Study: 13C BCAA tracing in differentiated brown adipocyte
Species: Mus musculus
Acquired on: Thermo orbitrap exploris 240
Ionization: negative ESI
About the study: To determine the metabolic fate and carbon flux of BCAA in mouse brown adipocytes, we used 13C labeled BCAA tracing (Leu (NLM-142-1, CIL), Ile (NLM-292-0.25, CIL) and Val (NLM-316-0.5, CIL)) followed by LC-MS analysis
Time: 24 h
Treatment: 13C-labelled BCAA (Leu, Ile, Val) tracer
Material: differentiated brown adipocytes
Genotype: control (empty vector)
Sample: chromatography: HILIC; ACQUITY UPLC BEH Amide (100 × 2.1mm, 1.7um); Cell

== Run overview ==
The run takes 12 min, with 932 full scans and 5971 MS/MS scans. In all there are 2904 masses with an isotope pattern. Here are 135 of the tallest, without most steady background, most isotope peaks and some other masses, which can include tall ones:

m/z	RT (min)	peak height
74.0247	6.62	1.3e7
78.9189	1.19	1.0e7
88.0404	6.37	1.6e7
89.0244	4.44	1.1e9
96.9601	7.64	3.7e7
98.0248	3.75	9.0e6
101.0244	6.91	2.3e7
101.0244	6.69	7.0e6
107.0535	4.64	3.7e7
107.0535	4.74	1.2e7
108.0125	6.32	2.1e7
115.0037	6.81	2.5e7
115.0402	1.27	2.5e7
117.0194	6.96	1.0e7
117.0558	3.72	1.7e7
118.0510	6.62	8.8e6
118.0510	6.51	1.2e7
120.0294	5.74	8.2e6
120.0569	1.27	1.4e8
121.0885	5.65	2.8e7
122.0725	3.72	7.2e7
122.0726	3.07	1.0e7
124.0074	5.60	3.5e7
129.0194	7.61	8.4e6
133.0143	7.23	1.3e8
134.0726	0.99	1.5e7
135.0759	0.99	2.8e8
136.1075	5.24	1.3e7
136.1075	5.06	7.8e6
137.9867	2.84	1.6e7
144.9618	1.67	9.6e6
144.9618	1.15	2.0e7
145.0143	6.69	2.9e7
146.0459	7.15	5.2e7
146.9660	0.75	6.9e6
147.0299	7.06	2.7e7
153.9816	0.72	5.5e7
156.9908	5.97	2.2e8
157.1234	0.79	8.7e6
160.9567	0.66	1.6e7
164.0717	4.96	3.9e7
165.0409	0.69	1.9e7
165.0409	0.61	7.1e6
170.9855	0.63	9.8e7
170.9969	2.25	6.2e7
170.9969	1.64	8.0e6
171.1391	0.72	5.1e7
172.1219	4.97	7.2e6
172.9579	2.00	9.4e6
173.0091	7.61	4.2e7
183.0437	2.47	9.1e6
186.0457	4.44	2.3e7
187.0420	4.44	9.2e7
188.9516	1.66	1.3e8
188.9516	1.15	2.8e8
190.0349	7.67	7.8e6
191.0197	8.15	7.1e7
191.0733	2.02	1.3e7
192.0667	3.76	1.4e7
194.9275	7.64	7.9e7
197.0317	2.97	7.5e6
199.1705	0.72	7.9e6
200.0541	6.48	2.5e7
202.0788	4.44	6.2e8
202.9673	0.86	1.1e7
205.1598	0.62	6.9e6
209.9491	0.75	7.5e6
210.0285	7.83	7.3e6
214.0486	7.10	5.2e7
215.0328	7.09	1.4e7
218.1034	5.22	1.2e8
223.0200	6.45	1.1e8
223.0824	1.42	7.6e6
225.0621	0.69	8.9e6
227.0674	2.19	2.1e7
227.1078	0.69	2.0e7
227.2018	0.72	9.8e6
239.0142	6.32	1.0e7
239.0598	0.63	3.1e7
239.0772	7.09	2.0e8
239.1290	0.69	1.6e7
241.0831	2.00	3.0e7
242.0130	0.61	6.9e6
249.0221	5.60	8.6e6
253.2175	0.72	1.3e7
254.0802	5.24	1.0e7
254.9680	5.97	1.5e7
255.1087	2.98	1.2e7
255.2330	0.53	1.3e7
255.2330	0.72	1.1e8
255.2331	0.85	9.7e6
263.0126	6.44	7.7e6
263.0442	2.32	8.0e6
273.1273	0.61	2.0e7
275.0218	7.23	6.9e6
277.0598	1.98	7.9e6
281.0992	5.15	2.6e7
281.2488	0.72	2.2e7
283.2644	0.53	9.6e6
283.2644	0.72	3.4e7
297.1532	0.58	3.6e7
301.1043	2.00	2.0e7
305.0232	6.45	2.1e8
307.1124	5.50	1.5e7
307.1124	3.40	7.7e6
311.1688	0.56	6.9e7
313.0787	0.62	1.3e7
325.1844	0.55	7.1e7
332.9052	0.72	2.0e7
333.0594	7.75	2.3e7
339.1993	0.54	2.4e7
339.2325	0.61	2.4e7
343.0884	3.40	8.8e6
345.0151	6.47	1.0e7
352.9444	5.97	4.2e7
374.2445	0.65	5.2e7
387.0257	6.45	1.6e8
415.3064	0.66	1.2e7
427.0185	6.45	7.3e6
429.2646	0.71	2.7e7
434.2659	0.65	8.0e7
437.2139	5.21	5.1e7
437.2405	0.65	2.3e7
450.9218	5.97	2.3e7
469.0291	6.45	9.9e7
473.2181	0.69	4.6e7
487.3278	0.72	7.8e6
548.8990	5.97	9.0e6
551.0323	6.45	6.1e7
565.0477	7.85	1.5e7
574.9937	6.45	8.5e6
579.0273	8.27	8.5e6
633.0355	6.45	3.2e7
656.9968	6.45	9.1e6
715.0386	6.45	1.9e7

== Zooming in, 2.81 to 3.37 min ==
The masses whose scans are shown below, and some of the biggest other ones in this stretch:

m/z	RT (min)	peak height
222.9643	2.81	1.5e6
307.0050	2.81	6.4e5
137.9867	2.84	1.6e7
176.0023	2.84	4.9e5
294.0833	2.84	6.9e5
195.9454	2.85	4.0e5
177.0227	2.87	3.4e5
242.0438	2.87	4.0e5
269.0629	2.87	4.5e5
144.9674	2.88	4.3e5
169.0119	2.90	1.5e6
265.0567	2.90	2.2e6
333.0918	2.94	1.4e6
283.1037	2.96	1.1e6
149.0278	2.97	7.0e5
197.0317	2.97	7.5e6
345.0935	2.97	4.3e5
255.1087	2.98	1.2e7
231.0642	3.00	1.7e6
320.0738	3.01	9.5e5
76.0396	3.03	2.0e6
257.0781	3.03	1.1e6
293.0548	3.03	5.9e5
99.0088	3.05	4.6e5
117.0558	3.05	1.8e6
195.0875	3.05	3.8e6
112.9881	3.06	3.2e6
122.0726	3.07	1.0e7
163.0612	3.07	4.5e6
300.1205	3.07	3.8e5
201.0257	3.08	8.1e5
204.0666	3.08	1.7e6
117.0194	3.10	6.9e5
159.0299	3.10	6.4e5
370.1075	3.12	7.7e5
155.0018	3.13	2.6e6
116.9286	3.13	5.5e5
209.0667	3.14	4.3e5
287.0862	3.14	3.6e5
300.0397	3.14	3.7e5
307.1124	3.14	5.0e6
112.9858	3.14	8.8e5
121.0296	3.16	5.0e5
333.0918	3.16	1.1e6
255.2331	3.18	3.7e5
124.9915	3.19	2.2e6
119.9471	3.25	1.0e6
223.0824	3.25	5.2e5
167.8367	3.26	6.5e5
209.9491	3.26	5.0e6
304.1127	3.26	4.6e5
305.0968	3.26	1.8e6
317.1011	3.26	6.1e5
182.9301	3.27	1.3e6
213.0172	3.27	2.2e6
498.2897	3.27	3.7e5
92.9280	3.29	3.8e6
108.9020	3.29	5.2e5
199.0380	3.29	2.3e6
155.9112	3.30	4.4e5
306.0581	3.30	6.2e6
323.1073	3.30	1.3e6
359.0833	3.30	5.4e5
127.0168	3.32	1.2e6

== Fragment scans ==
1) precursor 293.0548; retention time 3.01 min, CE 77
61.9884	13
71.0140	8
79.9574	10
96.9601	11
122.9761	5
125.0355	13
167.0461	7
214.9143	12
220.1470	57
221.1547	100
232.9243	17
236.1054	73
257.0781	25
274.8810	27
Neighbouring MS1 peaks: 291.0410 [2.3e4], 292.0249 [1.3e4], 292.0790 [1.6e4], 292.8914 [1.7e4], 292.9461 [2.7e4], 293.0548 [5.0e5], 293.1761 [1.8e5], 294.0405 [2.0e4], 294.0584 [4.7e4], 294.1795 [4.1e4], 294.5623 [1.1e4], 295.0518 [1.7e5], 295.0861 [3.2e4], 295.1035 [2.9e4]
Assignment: Precursor loses HCl to 257.0781. Ion formula C10H14ClN2O6-; adduct and structure open. Much of the strong signal is not assigned to this ion.

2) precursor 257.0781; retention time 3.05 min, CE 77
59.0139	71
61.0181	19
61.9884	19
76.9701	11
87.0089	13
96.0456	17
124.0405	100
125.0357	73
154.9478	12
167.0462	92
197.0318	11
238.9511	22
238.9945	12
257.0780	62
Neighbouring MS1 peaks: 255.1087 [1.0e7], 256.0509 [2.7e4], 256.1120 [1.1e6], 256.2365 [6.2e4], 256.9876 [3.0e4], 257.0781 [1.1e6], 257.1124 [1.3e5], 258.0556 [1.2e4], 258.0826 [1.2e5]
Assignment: Appears at about the same time as scan 1, and the two masses fit one molecule, C10H14N2O6, as [M+Cl]- there and [M-H]- here. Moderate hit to 5-Methyluridine, Cc1cn(C2OC(CO)C(O)C2O)c(=O)[nH]c1=O; C10H14N2O6 as [M-H]-. The formula is firmer than the structure.

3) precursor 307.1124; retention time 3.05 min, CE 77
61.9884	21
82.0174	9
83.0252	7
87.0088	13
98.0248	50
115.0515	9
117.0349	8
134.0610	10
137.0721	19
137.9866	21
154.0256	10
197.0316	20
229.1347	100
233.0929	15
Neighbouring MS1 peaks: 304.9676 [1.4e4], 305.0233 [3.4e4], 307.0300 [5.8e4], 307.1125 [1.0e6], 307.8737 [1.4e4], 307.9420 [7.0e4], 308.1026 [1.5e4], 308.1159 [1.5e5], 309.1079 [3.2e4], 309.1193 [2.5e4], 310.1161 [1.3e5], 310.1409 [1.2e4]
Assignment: Ion formula probably C15H19N2O3S-.

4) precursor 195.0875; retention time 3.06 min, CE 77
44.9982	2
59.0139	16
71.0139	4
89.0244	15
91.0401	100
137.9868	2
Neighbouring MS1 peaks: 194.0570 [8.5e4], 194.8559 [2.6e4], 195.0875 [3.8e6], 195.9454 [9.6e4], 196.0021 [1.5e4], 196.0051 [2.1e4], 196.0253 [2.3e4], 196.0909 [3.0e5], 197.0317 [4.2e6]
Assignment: Ion formula C7H15O6-; adduct and structure open.
Possible structures for C7H16O6 [M-H]- (probability):
  3-(2,3-dihydroxypropoxymethoxy)propane-1,2-diol, OCC(O)COCOCC(O)CO: 20%
  2-(1,3-dihydroxypropan-2-yloxymethoxy)propane-1,3-diol, OCC(CO)OCOC(CO)CO: 5%
  not listed: 75%

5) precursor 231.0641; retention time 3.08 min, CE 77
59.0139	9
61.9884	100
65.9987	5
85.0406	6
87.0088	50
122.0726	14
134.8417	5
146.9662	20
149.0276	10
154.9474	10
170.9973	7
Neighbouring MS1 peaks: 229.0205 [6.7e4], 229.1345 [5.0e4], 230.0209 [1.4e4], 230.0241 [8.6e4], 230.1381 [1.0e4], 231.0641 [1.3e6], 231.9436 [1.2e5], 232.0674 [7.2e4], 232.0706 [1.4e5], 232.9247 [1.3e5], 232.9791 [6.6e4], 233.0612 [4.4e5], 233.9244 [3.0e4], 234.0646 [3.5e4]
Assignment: Ion formula C7H16ClO6-; adduct and structure open. This ion alone may not settle the call. Much of the strong signal is not assigned to this ion.

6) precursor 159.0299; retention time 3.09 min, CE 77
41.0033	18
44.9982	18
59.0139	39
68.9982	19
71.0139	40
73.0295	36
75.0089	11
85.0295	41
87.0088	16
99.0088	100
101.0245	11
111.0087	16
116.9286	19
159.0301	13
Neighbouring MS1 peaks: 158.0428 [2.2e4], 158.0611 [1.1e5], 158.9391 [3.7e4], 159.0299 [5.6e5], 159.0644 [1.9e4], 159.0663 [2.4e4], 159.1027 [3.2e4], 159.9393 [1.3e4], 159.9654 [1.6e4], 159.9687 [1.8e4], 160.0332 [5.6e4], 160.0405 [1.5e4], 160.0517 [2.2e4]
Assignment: Ion formula C6H7O5-; adduct and structure open.

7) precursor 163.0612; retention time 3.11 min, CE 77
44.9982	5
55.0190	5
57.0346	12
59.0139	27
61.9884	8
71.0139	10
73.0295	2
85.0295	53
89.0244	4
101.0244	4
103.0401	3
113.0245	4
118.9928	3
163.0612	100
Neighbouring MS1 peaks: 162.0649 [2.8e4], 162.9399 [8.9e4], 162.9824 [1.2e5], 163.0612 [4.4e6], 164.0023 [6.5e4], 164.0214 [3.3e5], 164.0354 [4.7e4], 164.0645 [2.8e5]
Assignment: Ion formula C6H11O5-; adduct and structure open.

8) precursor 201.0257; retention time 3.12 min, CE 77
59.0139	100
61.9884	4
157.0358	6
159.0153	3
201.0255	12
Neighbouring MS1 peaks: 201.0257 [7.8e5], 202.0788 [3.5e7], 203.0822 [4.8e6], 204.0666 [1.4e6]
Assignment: Tentative formulas, best first: C5H13O4S2- 0.24.

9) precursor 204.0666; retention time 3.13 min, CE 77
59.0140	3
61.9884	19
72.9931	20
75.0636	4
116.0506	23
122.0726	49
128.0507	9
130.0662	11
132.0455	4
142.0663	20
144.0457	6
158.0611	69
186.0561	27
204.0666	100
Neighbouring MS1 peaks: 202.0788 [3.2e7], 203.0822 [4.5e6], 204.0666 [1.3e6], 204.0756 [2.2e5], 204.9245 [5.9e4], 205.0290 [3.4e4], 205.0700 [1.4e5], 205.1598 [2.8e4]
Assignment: Ion formula C11H10NO3-; adduct and structure open.

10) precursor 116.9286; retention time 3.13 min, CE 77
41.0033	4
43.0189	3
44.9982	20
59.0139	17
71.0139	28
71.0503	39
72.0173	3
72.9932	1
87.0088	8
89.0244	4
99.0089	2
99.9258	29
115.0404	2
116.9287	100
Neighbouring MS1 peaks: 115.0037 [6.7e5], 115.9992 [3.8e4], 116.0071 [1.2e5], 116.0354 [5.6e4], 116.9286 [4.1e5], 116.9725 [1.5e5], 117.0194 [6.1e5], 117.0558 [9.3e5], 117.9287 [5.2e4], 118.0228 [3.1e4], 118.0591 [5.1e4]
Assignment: No annotation. The spectrum may be mixed.

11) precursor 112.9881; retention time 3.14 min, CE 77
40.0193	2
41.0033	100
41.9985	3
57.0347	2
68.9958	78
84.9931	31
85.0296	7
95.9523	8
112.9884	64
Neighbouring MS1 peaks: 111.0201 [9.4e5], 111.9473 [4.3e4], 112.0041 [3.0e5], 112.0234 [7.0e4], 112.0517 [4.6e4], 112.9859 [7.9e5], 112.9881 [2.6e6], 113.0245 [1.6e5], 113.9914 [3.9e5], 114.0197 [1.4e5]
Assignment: Precursor loses CO to 84.9931. Low-mass fragments fit 41.0033 C2HO-.

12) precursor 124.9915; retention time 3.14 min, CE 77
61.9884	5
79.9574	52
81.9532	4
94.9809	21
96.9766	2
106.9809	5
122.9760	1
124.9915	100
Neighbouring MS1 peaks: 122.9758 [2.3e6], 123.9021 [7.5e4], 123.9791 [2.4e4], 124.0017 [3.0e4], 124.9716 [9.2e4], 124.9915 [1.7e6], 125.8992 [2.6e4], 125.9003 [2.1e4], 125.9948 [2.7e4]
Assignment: Precursor loses CH2O to 94.9809. [M-H]- of C2H6O4S, probably Isethionic acid, O=S(=O)(O)CCO. Likely class: Organic sulfonic acids and derivatives.
Possible structures for C2H6O4S [M-H]- (probability):
  Isethionic acid, O=S(=O)(O)CCO: 89%
  not listed: 11%

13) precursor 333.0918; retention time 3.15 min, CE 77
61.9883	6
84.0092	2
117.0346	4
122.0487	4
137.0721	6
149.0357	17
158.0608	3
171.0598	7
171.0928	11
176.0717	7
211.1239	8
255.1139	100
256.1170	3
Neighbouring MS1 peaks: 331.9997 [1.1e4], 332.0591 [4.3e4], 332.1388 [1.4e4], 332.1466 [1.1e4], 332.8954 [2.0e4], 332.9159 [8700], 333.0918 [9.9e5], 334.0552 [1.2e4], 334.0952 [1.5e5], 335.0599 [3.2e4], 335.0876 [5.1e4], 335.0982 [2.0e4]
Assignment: Ion formula C16H17N2O4S-; adduct and structure open.

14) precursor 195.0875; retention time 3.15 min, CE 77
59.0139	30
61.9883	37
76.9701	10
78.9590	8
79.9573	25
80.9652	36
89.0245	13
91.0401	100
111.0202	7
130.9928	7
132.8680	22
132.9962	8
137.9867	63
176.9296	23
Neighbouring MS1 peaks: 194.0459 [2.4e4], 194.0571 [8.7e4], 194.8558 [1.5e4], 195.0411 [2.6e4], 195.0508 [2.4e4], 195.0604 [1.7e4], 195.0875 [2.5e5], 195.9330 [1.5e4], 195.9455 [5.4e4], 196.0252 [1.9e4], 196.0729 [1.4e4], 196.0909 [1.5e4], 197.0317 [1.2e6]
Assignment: Comes out with scan 5, and the two masses fit one molecule, C7H16O6, as [M+Cl]- there and [M-H]- here. The ion is then C7H15O6-.

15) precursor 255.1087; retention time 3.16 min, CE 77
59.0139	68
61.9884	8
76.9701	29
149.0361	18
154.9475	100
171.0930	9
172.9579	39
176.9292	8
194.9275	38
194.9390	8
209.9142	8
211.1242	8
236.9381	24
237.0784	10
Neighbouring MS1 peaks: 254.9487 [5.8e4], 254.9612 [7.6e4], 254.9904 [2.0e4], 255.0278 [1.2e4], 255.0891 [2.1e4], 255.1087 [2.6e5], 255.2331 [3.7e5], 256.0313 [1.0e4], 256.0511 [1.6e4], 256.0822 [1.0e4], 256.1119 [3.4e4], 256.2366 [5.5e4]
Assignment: Appears at about the same time as scan 5, and together they fit one molecule, C7H16O6, as [M+Cl]- there and [M+CH3COO]- here. So this ion is probably C9H19O8-.

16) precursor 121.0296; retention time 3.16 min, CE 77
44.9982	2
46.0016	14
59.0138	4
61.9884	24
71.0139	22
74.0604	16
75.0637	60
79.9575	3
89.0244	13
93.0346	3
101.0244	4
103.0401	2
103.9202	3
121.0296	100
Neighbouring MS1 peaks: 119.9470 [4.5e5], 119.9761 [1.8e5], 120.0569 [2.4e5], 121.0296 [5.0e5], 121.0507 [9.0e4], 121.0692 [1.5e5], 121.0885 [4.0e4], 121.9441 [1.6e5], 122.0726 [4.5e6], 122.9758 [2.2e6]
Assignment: Ion formula probably C7H5O2-.

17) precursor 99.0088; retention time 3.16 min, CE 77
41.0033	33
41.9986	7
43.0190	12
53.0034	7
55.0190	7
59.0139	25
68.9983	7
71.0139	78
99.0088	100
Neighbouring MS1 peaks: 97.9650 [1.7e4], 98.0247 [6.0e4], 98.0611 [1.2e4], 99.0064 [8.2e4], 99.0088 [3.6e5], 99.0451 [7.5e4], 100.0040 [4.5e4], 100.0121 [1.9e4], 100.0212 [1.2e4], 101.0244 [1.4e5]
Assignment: Comes out with scan 6, which has this ion among its fragments, so it may be a piece formed before the scan. Without that clue: Ion formula C4H3O3-; adduct and structure open.

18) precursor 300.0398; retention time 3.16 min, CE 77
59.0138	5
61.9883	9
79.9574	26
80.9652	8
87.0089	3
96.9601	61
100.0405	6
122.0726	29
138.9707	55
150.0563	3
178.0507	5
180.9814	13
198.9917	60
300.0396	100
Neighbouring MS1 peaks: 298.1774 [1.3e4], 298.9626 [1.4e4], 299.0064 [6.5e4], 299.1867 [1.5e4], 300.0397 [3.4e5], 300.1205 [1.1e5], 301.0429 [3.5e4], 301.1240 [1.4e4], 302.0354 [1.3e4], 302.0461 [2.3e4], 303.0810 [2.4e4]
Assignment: Ion formula C8H14NO9S-; adduct and structure open. Likely class: Organooxygen compounds.

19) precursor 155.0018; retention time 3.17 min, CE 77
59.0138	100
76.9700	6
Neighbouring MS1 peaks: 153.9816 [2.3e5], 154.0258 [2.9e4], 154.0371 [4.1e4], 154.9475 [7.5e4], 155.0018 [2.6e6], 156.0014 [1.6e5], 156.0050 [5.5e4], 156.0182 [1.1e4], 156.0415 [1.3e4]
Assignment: C3H7O5S- fits the precursor's mass; [M-H]- of C3H8O5S. Structure not assigned.

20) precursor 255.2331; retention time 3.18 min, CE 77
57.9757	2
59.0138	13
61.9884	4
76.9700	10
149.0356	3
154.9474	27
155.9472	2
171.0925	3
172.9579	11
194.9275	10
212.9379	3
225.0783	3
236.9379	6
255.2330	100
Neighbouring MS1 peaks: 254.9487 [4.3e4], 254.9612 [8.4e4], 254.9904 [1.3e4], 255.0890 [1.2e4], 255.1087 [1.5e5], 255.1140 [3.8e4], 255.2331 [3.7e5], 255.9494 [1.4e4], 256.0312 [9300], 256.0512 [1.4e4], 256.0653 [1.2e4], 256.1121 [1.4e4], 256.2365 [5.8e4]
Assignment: Ion formula probably C16H31O2-. The spectrum may be mixed.

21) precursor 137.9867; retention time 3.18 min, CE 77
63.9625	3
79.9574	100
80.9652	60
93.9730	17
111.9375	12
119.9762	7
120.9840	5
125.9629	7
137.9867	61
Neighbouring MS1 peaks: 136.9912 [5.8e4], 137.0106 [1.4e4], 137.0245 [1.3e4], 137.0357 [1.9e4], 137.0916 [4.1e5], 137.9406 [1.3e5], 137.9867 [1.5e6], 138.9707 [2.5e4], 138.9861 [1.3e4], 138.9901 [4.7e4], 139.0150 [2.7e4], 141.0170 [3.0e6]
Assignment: [M-H]- of C2H5NO4S; best candidate, uncertain: 2-nitrosoethanesulfonic acid, O=NCCS(=O)(=O)O. Likely class: Organic sulfonic acids and derivatives.
Possible structures for C2H5NO4S [M-H]- (probability):
  2-nitrosoethanesulfonic acid, O=NCCS(=O)(=O)O: 52%
  not listed: 48%

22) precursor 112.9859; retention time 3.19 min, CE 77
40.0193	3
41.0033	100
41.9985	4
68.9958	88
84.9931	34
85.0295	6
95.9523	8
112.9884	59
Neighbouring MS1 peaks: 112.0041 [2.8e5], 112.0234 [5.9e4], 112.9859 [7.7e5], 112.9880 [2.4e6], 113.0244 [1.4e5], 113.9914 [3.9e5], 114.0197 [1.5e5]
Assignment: Precursor loses CO2 to 68.9958. Low-mass fragments fit 41.0033 C2HO-.

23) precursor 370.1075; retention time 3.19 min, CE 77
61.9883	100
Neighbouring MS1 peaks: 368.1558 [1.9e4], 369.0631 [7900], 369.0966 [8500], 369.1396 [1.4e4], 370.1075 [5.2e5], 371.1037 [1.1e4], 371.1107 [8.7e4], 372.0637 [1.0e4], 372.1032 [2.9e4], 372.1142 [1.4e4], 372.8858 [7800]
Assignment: Ion formula probably C15H20N3O6S-. This scan alone may not settle the call.

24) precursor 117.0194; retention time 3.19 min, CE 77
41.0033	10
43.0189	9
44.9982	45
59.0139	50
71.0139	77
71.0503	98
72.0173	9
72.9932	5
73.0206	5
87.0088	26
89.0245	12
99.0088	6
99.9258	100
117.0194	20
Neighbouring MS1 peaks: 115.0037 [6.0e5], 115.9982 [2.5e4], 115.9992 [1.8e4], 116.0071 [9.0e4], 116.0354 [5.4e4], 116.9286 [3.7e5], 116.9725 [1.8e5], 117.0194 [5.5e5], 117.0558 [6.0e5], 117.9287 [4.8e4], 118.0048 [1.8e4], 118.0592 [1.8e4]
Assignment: Precursor loses CH2O2 to 71.0139. Ion formula C4H5O4-; adduct and structure open. The spectrum may be mixed.

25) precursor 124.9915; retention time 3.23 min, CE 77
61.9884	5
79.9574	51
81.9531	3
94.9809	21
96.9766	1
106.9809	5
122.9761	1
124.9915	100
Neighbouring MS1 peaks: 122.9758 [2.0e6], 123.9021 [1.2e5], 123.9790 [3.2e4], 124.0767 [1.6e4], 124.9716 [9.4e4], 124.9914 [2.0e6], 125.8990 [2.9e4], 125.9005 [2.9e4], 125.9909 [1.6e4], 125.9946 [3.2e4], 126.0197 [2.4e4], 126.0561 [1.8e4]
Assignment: Ion formula C2H5O4S-; adduct and structure open.

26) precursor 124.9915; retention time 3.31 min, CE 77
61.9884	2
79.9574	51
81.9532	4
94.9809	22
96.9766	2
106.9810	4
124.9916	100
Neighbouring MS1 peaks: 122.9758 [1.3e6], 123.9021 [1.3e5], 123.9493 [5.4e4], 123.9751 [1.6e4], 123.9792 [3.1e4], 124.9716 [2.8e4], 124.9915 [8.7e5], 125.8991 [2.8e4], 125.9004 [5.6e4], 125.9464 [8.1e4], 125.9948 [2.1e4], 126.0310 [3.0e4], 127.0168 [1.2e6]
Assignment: Precursor loses CH2O to 94.9809. [M-H]- of C2H6O4S, probably Isethionic acid, O=S(=O)(O)CCO. Likely class: Organic sulfonic acids and derivatives.
Possible structures for C2H6O4S [M-H]- (probability):
  Isethionic acid, O=S(=O)(O)CCO: 89%
  not listed: 11%

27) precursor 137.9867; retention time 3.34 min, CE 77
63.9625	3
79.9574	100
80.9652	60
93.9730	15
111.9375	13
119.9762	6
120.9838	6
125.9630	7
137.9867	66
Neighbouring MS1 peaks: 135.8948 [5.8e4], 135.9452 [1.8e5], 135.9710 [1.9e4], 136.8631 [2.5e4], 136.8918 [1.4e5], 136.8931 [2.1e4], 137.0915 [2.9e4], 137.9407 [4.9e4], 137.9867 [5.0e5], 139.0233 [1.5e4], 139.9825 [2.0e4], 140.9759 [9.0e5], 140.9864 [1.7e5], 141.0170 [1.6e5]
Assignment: [M-H]- of C2H5NO4S; best candidate, uncertain: 2-nitrosoethanesulfonic acid, O=NCCS(=O)(=O)O.
Possible structures for C2H5NO4S [M-H]- (probability):
  2-nitrosoethanesulfonic acid, O=NCCS(=O)(=O)O: 52%
  not listed: 48%

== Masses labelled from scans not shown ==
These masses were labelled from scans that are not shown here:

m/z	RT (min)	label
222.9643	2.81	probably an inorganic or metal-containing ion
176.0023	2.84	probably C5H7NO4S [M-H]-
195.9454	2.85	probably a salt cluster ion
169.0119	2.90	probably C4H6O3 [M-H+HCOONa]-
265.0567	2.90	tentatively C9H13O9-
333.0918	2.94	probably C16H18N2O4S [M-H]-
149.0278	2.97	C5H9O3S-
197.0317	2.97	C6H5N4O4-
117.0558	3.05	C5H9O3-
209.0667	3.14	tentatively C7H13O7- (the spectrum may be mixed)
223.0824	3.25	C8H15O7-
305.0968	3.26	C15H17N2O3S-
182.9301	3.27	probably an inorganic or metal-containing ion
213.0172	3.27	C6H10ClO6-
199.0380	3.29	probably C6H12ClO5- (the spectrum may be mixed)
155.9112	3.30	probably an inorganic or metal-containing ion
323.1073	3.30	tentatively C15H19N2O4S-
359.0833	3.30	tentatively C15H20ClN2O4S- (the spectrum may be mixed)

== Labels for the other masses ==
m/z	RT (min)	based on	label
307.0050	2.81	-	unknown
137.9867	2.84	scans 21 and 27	tentatively 2-nitrosoethanesulfonic acid, C2H5NO4S [M-H]-
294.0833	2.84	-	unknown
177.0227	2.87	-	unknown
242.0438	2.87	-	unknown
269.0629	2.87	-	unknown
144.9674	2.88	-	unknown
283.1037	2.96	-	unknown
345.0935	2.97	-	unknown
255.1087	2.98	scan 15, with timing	probably [M+CH3COO]- of the molecule that gives 231.0642 (C7H16O6)
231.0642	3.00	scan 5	probably C7H16ClO6- (the spectrum may be mixed), which with 195.0875 and 255.1087 fits [M+Cl]- of C7H16O6
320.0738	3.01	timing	probably [M+NO3]- of the molecule that gives 257.0781 (tentatively 5-Methyluridine or an isomer)
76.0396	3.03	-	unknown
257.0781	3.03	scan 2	tentatively 5-Methyluridine or an isomer, C10H14N2O6 [M-H]-
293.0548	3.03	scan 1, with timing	probably [M+Cl]- of the molecule that gives 257.0781 (tentatively 5-Methyluridine or an isomer)
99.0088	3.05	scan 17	C4H3O3-
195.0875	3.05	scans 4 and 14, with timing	probably [M-H]- of the molecule that gives 231.0642 (C7H16O6)
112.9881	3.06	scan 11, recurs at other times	unknown (perhaps background, or a peak's tail)
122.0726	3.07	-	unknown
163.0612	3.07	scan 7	C6H11O5-
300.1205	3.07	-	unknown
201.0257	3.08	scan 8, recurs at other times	unknown (perhaps background, or a peak's tail)
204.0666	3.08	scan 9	C11H10NO3-
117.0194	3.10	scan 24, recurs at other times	C4H5O4- (the spectrum may be mixed) (perhaps background, or a peak's tail)
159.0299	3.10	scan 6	C6H7O5-
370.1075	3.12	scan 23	tentatively C15H20N3O6S-
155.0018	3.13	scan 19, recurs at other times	probably C3H8O5S [M-H]- (perhaps background, or a peak's tail)
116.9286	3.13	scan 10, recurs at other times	unknown (perhaps background, or a peak's tail)
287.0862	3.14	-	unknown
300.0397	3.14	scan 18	C8H14NO9S-
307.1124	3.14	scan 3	tentatively C15H19N2O3S-
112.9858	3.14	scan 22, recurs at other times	unknown (perhaps background, or a peak's tail)
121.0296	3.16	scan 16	tentatively C7H5O2-
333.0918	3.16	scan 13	C16H17N2O4S-
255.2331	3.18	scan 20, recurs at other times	tentatively C16H31O2- (the spectrum may be mixed) (perhaps background, or a peak's tail)
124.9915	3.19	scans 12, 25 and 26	likely Isethionic acid, C2H6O4S [M-H]-
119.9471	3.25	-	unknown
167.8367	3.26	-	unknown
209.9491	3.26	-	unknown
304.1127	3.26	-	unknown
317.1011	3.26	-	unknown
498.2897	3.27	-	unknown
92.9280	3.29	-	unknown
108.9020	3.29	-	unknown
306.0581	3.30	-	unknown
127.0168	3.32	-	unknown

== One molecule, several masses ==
- At 3.00 min, 3 masses probably come from one molecule, C7H16O6: 231.0642 [M+Cl]-, 195.0875 [M-H]- and 255.1087 [M+CH3COO]-.
- At 3.03 min, 3 masses probably come from one molecule, tentatively 5-Methyluridine or an isomer (C10H14N2O6): 257.0781 [M-H]-, 293.0548 [M+Cl]- and 320.0738 [M+NO3]-.